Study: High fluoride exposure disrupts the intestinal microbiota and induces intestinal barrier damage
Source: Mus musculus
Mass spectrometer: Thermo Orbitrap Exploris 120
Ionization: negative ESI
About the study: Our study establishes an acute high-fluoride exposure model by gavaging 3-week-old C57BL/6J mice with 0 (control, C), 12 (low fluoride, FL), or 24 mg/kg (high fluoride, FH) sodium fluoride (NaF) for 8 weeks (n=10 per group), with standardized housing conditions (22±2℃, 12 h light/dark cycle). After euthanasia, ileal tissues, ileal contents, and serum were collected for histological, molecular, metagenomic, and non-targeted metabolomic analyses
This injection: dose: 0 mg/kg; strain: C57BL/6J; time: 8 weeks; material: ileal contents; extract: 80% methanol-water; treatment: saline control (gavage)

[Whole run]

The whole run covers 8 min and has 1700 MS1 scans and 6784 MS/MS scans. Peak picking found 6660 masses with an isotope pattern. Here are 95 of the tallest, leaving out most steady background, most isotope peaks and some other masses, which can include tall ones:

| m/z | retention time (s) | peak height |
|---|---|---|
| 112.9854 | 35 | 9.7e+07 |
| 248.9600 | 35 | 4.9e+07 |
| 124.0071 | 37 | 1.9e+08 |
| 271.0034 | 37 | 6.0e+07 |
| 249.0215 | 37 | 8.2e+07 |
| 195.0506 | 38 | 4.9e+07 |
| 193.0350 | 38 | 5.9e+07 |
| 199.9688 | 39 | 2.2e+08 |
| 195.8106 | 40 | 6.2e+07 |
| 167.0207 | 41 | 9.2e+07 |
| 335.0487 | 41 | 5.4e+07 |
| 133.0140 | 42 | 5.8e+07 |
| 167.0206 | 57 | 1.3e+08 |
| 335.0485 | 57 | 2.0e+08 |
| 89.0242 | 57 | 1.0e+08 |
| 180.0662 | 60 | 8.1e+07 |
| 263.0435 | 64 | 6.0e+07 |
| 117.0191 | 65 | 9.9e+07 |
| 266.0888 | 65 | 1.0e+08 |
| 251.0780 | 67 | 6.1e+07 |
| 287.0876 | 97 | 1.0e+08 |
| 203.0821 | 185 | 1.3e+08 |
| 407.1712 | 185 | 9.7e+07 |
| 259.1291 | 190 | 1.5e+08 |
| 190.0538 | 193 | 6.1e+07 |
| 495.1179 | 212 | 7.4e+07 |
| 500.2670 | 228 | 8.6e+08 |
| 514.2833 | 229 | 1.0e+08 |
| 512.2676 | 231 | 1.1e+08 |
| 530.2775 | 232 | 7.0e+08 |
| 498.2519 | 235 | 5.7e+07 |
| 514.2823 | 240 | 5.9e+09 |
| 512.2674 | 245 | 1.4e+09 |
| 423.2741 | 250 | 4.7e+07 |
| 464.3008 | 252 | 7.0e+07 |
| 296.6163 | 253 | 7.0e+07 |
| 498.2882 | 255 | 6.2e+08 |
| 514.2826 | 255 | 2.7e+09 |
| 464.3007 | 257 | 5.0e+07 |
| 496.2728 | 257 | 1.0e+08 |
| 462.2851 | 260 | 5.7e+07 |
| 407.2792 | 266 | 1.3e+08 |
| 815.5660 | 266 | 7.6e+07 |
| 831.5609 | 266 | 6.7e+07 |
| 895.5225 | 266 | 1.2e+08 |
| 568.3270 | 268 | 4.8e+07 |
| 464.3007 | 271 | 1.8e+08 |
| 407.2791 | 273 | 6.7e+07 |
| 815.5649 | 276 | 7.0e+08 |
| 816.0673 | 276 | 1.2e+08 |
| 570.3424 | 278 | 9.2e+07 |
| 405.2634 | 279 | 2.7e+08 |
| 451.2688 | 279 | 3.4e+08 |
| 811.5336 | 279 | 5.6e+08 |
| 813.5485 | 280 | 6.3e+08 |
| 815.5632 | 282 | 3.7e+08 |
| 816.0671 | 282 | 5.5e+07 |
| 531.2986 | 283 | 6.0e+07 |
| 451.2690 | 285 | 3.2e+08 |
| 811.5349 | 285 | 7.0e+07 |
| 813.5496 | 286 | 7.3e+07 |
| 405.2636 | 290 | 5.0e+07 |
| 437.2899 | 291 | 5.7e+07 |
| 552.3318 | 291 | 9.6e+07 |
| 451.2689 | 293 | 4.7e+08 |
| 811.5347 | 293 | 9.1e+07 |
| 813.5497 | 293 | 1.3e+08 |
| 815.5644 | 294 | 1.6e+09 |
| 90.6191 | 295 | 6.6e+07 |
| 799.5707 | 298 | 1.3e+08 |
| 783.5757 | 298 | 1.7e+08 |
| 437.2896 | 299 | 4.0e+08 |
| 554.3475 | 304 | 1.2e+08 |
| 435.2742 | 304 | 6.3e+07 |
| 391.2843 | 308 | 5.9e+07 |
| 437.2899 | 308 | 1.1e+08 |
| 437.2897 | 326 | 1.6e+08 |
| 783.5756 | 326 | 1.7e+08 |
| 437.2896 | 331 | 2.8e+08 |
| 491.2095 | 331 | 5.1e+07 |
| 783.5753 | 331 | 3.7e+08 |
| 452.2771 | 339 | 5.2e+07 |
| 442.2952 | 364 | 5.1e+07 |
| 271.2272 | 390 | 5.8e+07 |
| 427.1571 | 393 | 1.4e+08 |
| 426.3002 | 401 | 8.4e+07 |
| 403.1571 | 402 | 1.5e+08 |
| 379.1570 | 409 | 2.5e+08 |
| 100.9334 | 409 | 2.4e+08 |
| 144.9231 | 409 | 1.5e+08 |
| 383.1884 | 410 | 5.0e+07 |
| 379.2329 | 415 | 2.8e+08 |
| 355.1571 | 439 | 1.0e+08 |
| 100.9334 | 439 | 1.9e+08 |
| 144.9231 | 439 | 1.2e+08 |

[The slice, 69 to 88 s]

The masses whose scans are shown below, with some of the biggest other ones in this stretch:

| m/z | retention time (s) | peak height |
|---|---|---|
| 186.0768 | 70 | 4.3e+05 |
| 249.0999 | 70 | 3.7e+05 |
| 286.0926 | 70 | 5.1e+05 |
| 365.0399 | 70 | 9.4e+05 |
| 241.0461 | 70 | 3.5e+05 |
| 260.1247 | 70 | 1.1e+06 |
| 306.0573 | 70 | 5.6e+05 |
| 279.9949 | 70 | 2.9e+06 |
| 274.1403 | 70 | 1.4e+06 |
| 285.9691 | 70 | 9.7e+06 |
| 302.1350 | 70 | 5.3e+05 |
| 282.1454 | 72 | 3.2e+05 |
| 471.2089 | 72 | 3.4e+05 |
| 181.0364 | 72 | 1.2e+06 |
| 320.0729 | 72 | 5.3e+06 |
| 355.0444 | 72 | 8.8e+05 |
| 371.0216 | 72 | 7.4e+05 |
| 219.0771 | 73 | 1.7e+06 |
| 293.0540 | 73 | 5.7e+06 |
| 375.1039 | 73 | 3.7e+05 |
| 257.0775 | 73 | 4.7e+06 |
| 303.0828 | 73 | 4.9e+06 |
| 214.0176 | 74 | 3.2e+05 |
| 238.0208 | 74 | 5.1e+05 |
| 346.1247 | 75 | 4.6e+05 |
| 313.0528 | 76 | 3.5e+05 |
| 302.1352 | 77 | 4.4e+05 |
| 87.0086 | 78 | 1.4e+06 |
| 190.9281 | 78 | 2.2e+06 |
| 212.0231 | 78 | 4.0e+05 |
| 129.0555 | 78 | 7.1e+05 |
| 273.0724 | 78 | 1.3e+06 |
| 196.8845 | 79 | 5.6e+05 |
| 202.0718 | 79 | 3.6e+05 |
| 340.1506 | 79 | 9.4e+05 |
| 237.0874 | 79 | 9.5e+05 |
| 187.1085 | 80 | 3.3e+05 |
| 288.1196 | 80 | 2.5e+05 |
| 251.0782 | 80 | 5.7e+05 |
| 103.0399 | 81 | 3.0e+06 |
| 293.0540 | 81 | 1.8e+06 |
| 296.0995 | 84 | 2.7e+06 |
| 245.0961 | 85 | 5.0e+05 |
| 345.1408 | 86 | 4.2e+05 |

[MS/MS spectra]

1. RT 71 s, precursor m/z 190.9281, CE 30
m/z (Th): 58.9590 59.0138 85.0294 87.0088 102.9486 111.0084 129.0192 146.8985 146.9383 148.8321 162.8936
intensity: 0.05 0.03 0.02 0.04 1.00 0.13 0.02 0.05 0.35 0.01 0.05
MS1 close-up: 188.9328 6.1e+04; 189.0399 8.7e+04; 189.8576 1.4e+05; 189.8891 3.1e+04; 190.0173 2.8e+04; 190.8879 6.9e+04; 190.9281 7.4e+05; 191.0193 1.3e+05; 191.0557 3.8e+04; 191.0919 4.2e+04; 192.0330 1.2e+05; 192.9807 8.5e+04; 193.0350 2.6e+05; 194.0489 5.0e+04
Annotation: Likely inorganic or metal-containing ion. Confidence 0.80.

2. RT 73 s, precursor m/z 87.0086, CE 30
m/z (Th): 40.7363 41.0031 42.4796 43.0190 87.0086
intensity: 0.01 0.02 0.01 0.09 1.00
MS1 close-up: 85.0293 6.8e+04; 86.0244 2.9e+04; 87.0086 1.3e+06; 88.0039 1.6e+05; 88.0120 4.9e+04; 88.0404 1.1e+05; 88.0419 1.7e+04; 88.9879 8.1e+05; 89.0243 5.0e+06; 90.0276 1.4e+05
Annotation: The ion is C3H3O3-. Confidence 1.00.
Peak assignments: 87.0086 C3H3O3- precursor; 43.0190 C2H3O- (loss of CO2); 41.0031 C2HO- (loss of CH2O2)

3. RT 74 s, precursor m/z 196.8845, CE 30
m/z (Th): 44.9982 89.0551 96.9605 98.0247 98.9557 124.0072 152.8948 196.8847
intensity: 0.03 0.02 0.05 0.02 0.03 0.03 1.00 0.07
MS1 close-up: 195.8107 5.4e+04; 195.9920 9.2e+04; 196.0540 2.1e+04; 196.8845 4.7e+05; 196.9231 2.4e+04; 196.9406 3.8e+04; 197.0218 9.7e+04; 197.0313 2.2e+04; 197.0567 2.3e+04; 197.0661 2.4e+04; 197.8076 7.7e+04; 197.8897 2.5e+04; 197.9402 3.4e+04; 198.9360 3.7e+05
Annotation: Likely inorganic or metal-containing ion. Confidence 0.80.

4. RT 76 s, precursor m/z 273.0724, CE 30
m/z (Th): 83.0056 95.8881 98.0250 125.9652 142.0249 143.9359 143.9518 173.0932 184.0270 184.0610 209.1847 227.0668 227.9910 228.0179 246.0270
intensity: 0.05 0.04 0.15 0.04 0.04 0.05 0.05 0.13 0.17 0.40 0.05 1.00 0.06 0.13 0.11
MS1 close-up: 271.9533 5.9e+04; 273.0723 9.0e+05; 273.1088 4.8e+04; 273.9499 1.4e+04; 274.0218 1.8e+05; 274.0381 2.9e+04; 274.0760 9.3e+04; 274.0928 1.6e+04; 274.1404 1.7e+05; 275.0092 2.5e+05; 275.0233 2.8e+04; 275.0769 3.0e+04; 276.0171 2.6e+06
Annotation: The ion is C10H13N2O7-. Confidence 1.00.
Peak assignments: 227.0668 C9H11N2O5- (loss of CH2O2); 184.0610 C8H10NO4- (loss of C2H3NO3); 173.0932 C7H13N2O3- (loss of C3O4); 98.0250 C4H4NO2- (loss of C6H9NO5)

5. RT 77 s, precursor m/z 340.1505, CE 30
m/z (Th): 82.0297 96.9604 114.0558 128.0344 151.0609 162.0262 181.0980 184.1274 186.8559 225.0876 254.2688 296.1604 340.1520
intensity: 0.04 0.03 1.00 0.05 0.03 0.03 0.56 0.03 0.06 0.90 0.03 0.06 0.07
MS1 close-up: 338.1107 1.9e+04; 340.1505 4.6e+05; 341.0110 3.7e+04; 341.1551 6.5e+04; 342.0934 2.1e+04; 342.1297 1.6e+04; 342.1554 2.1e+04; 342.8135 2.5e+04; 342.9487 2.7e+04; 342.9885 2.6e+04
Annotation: The ion is C15H22N3O6-. Confidence 1.00.
Peak assignments: 340.1520 C15H22N3O6- precursor; 296.1604 C14H22N3O4- (loss of CO2); 225.0876 C10H13N2O4- (loss of C5H9NO2); 181.0980 C9H13N2O2- (loss of C6H9NO4); 128.0344 C5H6NO3-; 114.0558 C5H8NO2-

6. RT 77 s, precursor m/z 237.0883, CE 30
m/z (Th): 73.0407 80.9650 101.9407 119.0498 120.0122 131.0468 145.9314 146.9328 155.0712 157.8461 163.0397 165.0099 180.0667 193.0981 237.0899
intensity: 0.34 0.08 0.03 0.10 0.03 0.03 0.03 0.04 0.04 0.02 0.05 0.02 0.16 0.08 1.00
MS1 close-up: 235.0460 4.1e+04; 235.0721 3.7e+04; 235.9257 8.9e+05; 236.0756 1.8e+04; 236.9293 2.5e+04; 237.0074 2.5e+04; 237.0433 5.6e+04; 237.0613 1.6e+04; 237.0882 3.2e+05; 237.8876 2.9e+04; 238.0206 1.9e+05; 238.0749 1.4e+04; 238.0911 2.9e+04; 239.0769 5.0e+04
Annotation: C11H14N2O4, [M-H]-: Gly-Tyr or an isomer (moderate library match). c1cc(CC(NC(=O)CN)C(=O)O)ccc1O. Compound class: Organic acids and derivatives > Carboxylic acids and derivatives.
Peak assignments: 237.0899 C11H13N2O4- precursor; 193.0981 C10H13N2O2- (loss of CO2); 180.0667 C9H10NO3- (loss of C2H3NO); 163.0397 C9H7O3- (loss of C2H6N2O); 131.0468 C4H7N2O3- (loss of C7H6O); 119.0498 C8H7O- (loss of C3H6N2O3); 73.0407 C2H5N2O- (loss of C9H8O3)

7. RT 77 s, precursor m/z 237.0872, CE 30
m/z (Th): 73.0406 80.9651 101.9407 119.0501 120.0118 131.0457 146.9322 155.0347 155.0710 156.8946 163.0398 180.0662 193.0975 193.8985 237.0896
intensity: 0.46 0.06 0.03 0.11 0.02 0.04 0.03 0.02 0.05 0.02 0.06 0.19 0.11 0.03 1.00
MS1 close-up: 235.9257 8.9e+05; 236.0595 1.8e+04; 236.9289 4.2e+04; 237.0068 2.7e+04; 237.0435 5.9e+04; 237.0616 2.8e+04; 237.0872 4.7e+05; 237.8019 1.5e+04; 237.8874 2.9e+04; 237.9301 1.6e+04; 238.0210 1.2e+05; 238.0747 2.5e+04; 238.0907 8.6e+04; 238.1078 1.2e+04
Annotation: [M-H]-, C11H14N2O4, C(Cc1ccc(O)cc1)(NC(=O)CN)C(=O)O, Gly-Tyr [level 2]. Belongs to Carboxylic acids and derivatives.
Peak assignments: 237.0896 C11H13N2O4- precursor; 193.0975 C10H13N2O2- (loss of CO2); 180.0662 C9H10NO3- (*NC(Cc1ccc(O)cc1)C(=O)O); 163.0398 C9H7O3- (*C(Cc1ccc(O)cc1)C(=O)O); 131.0457 C4H7N2O3- (*C(NC(=O)CN)C(=O)O); 119.0501 C8H7O- (loss of C3H6N2O3); 73.0406 C2H5N2O- (loss of C9H8O3)

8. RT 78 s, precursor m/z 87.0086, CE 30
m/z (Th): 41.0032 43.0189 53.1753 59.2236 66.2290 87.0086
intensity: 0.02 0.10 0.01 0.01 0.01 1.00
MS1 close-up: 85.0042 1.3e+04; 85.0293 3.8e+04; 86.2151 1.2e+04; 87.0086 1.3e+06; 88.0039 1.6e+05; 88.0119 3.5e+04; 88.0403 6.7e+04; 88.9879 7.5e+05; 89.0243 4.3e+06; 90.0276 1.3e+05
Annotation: The ion is C3H3O3-. Confidence 1.00.
Peak assignments: 87.0086 C3H3O3- precursor; 43.0189 C2H3O- (loss of CO2); 41.0032 C2HO- (loss of CH2O2)

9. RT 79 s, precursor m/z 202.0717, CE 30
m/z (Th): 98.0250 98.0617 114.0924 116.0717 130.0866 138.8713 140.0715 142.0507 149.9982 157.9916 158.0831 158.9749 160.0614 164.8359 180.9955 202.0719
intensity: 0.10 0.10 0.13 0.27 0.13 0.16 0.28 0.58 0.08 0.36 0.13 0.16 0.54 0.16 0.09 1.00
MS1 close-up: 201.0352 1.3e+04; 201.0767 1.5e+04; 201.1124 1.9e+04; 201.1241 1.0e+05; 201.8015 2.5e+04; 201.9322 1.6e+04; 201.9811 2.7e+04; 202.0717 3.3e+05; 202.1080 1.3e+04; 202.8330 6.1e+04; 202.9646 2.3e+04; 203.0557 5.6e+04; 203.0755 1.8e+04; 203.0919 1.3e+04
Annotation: The ion is C8H12NO5-. Confidence 1.00. Class: Carboxylic acids and derivatives.
Peak assignments: 202.0719 C8H12NO5- precursor; 160.0614 C6H10NO4- (loss of C2H2O); 142.0507 C6H8NO3- (loss of C2H4O2); 140.0715 C7H10NO2- (loss of CH2O3); 130.0866 C6H12NO2- (loss of C2O3); 116.0717 C5H10NO2- (loss of C3H2O3); 114.0924 C6H12NO- (loss of C2O4); 98.0617 C5H8NO- (loss of C3H4O4); 98.0250 C4H4NO2- (loss of C4H8O3)

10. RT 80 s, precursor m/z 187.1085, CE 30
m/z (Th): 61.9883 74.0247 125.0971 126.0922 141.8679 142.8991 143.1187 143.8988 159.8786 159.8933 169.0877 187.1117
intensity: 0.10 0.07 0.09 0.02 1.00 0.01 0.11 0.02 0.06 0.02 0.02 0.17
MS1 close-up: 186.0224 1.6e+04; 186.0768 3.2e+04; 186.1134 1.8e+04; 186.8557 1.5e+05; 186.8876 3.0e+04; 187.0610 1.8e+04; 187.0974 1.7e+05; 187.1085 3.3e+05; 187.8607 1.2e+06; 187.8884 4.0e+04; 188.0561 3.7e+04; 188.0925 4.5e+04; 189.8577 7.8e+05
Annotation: The ion is C8H15N2O3-. Much of the strong signal is not assigned to this ion. The spectrum may be mixed.

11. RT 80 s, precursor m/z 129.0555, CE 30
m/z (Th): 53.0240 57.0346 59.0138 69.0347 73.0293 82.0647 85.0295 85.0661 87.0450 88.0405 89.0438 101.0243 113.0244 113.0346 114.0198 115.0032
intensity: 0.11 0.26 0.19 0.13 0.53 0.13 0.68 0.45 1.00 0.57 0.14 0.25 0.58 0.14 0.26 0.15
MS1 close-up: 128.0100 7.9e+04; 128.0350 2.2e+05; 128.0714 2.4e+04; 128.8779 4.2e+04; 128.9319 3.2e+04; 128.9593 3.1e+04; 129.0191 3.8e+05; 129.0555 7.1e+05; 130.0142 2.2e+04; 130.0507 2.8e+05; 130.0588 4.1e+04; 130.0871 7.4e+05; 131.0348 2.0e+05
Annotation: The ion is C6H9O3-. Possibly formed in the source. Confidence 0.96.
Peak assignments: 113.0244 C5H5O3- (loss of CH4); 101.0243 C4H5O3- (loss of C2H4); 87.0450 C4H7O2- (loss of C2H2O); 85.0661 C5H9O- (loss of CO2); 85.0295 C4H5O2- (loss of C2H4O); 73.0293 C3H5O2- (loss of C3H4O); 69.0347 C4H5O- (loss of C2H4O2); 59.0138 C2H3O2- (loss of C4H6O); 57.0346 C3H5O- (loss of C3H4O2)

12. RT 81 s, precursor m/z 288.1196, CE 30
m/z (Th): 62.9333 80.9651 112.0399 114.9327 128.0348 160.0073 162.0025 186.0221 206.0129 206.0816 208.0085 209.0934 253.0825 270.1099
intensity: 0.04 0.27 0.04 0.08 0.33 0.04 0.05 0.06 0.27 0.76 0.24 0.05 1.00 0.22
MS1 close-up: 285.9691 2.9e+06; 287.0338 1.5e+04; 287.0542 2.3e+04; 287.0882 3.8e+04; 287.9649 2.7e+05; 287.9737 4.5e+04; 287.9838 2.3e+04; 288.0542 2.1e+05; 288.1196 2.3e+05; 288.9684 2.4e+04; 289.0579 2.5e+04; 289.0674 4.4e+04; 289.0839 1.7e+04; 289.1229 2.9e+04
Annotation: Ion C11H18N3O6-, likely [M-H]- of C11H19N3O6; structure open. Confidence 0.96.
Peak assignments: 270.1099 C11H16N3O5- (loss of H2O); 253.0825 C11H13N2O5- (loss of H2O + NH3); 209.0934 C10H13N2O3- (loss of CH5NO3); 128.0348 C5H6NO3- (loss of C6H12N2O3); 112.0399 C5H6NO2- (loss of C6H12N2O4)

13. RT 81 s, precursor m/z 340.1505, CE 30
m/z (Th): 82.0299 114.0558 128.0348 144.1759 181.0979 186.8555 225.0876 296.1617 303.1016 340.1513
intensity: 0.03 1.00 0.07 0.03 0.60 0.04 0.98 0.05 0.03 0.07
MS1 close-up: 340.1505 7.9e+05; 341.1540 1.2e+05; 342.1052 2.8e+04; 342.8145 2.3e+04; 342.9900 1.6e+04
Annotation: The ion is C15H22N3O6-. Confidence 1.00.
Peak assignments: 340.1513 C15H22N3O6- precursor; 296.1617 C14H22N3O4- (loss of CO2); 225.0876 C10H13N2O4- (loss of C5H9NO2); 181.0979 C9H13N2O2- (loss of C6H9NO4); 128.0348 C5H6NO3-; 114.0558 C5H8NO2-

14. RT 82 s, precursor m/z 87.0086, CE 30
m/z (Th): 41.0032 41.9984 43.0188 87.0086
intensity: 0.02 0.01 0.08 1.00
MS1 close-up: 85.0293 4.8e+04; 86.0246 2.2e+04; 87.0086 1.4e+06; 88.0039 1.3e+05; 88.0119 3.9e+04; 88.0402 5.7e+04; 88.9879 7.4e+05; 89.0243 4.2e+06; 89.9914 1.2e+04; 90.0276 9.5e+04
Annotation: The ion is C3H3O3-. Confidence 1.00.
Peak assignments: 87.0086 C3H3O3- precursor; 43.0188 C2H3O- (loss of CO2); 41.0032 C2HO- (loss of CH2O2)

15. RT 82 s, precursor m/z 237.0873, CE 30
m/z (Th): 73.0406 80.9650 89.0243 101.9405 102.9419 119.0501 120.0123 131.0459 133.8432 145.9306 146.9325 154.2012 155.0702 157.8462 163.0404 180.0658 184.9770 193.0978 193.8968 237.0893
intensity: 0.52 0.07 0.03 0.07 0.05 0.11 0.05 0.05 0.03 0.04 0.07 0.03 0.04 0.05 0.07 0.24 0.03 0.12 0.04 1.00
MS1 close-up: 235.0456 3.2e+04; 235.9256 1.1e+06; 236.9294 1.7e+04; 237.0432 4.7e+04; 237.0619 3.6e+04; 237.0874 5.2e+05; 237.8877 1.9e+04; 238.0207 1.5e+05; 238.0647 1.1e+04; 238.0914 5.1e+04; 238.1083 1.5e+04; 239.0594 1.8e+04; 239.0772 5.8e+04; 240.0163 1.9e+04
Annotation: Losses from the precursor: CO2 to 193.0978. Ranked ion formulas (unconfirmed): C11H13N2O4- 0.76. If right, neutral C11H14N2O4, [M-H]-. Under C11H13N2O4-: assigned product ions: 193.0978 C10H13N2O2-, 180.0658 C9H10NO3-, 163.0404 C9H7O3-, 155.0702 C8H11O3-, 131.0459 C4H7N2O3-, 119.0501 C8H7O-, 89.0243 C3H5O3-, 73.0406 C2H5N2O-. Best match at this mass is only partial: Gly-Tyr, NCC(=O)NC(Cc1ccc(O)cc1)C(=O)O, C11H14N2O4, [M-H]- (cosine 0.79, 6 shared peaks).

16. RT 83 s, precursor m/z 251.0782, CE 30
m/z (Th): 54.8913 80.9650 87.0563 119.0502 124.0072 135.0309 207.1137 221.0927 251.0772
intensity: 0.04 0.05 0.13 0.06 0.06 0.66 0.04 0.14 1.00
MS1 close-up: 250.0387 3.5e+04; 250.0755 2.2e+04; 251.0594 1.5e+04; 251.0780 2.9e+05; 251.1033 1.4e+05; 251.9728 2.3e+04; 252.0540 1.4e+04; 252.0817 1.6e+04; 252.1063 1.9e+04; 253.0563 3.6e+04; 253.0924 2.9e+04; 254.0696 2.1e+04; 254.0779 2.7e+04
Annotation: [M-H]- of C10H12N4O4; best candidate, uncertain: Deoxyinosine, O=c1[nH]cnc2c1ncn2C1CC(O)C(CO)O1. Confidence 0.57.
Candidates for C10H12N4O4 [M-H]-, with the chance of each: Deoxyinosine, O=c1[nH]cnc2c1ncn2C1CC(O)C(CO)O1 0.57; 1-[4-hydroxy-5-(hydroxymethyl)oxolan-2-yl]-7H-purin-6-one, O=c1c2[nH]cnc2ncn1C1CC(O)C(CO)O1 0.03; not listed 0.40
Peak assignments: 251.0772 C10H11N4O4- precursor; 135.0309 C5H3N4O- (loss of C5H8O3); 119.0502 C8H7O- (loss of C2H4N4O3); 87.0563 C3H7N2O- (loss of C7H4N2O3)

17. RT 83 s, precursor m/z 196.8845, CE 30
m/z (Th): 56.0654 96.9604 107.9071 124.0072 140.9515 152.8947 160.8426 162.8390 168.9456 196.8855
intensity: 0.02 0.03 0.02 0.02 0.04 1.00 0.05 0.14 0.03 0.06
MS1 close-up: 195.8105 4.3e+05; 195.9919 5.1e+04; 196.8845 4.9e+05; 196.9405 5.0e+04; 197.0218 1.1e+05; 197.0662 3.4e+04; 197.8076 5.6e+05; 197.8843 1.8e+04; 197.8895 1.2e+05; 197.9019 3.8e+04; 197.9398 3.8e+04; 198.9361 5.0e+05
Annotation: Likely inorganic or metal-containing ion. Confidence 0.80.

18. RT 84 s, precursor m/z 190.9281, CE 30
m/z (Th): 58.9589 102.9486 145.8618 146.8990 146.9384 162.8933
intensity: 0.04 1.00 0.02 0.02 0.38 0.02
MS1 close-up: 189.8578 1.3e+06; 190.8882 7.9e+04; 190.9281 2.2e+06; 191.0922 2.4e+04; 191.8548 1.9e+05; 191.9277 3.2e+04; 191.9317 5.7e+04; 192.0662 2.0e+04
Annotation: Likely inorganic or metal-containing ion. Confidence 0.80.

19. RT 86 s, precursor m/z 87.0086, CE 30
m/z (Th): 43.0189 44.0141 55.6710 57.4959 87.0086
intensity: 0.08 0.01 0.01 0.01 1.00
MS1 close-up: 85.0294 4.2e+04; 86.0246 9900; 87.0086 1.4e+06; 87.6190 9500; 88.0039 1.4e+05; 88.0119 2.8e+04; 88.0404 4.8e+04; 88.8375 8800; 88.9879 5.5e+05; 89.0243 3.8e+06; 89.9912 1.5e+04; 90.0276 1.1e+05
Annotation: The ion is C3H3O3-. Confidence 1.00.
Peak assignments: 87.0086 C3H3O3- precursor; 43.0189 C2H3O- (loss of CO2)

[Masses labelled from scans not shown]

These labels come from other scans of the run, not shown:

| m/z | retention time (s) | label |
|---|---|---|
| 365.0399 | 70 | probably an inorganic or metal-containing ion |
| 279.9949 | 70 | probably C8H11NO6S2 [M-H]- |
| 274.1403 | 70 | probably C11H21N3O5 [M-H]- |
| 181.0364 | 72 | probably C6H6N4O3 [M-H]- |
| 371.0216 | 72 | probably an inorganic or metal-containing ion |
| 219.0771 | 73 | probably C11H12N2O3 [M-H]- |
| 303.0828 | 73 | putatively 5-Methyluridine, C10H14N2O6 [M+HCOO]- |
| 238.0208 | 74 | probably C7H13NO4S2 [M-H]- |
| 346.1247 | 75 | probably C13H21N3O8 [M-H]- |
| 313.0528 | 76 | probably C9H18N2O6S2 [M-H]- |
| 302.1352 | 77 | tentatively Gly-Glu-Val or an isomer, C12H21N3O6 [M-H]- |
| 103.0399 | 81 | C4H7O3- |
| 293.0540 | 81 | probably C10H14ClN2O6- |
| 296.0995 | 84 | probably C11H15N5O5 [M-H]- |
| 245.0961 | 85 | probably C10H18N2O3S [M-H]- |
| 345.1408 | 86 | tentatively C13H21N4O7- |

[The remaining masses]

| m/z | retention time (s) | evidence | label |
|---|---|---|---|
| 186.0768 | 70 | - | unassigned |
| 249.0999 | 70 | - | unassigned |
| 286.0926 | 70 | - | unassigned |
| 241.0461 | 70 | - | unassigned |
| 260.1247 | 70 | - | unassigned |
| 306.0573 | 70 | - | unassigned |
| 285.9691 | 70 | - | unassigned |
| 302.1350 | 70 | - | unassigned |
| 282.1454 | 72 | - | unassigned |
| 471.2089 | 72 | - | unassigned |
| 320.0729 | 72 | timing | probably [M+NO3]- of the molecule that gives 303.0828 (putatively 5-Methyluridine) |
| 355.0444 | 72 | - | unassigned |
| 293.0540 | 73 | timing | probably [M+Cl]- of the molecule that gives 303.0828 (putatively 5-Methyluridine) |
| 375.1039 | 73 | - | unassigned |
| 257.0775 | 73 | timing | probably [M-H]- of the molecule that gives 303.0828 (putatively 5-Methyluridine) |
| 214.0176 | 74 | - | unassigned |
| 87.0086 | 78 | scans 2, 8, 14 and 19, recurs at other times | C3H3O3- (perhaps background, or a peak's tail) |
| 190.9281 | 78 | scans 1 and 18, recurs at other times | probably an inorganic or metal-containing ion (perhaps background, or a peak's tail) |
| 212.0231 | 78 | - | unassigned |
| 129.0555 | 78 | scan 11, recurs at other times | C6H9O3- (perhaps background, or a peak's tail) |
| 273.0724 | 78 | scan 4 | C10H13N2O7- |
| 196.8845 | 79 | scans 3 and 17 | probably an inorganic or metal-containing ion |
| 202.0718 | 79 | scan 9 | C8H12NO5- |
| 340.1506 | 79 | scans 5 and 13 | C15H22N3O6- |
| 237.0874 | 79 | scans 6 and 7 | putatively Gly-Tyr, C11H14N2O4 [M-H]- |
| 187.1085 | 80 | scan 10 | probably C8H15N2O3- (the spectrum may be mixed) |
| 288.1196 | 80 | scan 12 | probably C11H19N3O6 [M-H]- |
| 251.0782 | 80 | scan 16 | tentatively Deoxyinosine, C10H12N4O4 [M-H]- |

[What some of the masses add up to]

- At 73 s, 4 masses probably come from one molecule, putatively 5-Methyluridine (C10H14N2O6): 303.0828 [M+HCOO]-, 257.0775 [M-H]-, 293.0540 [M+Cl]- and 320.0729 [M+NO3]-.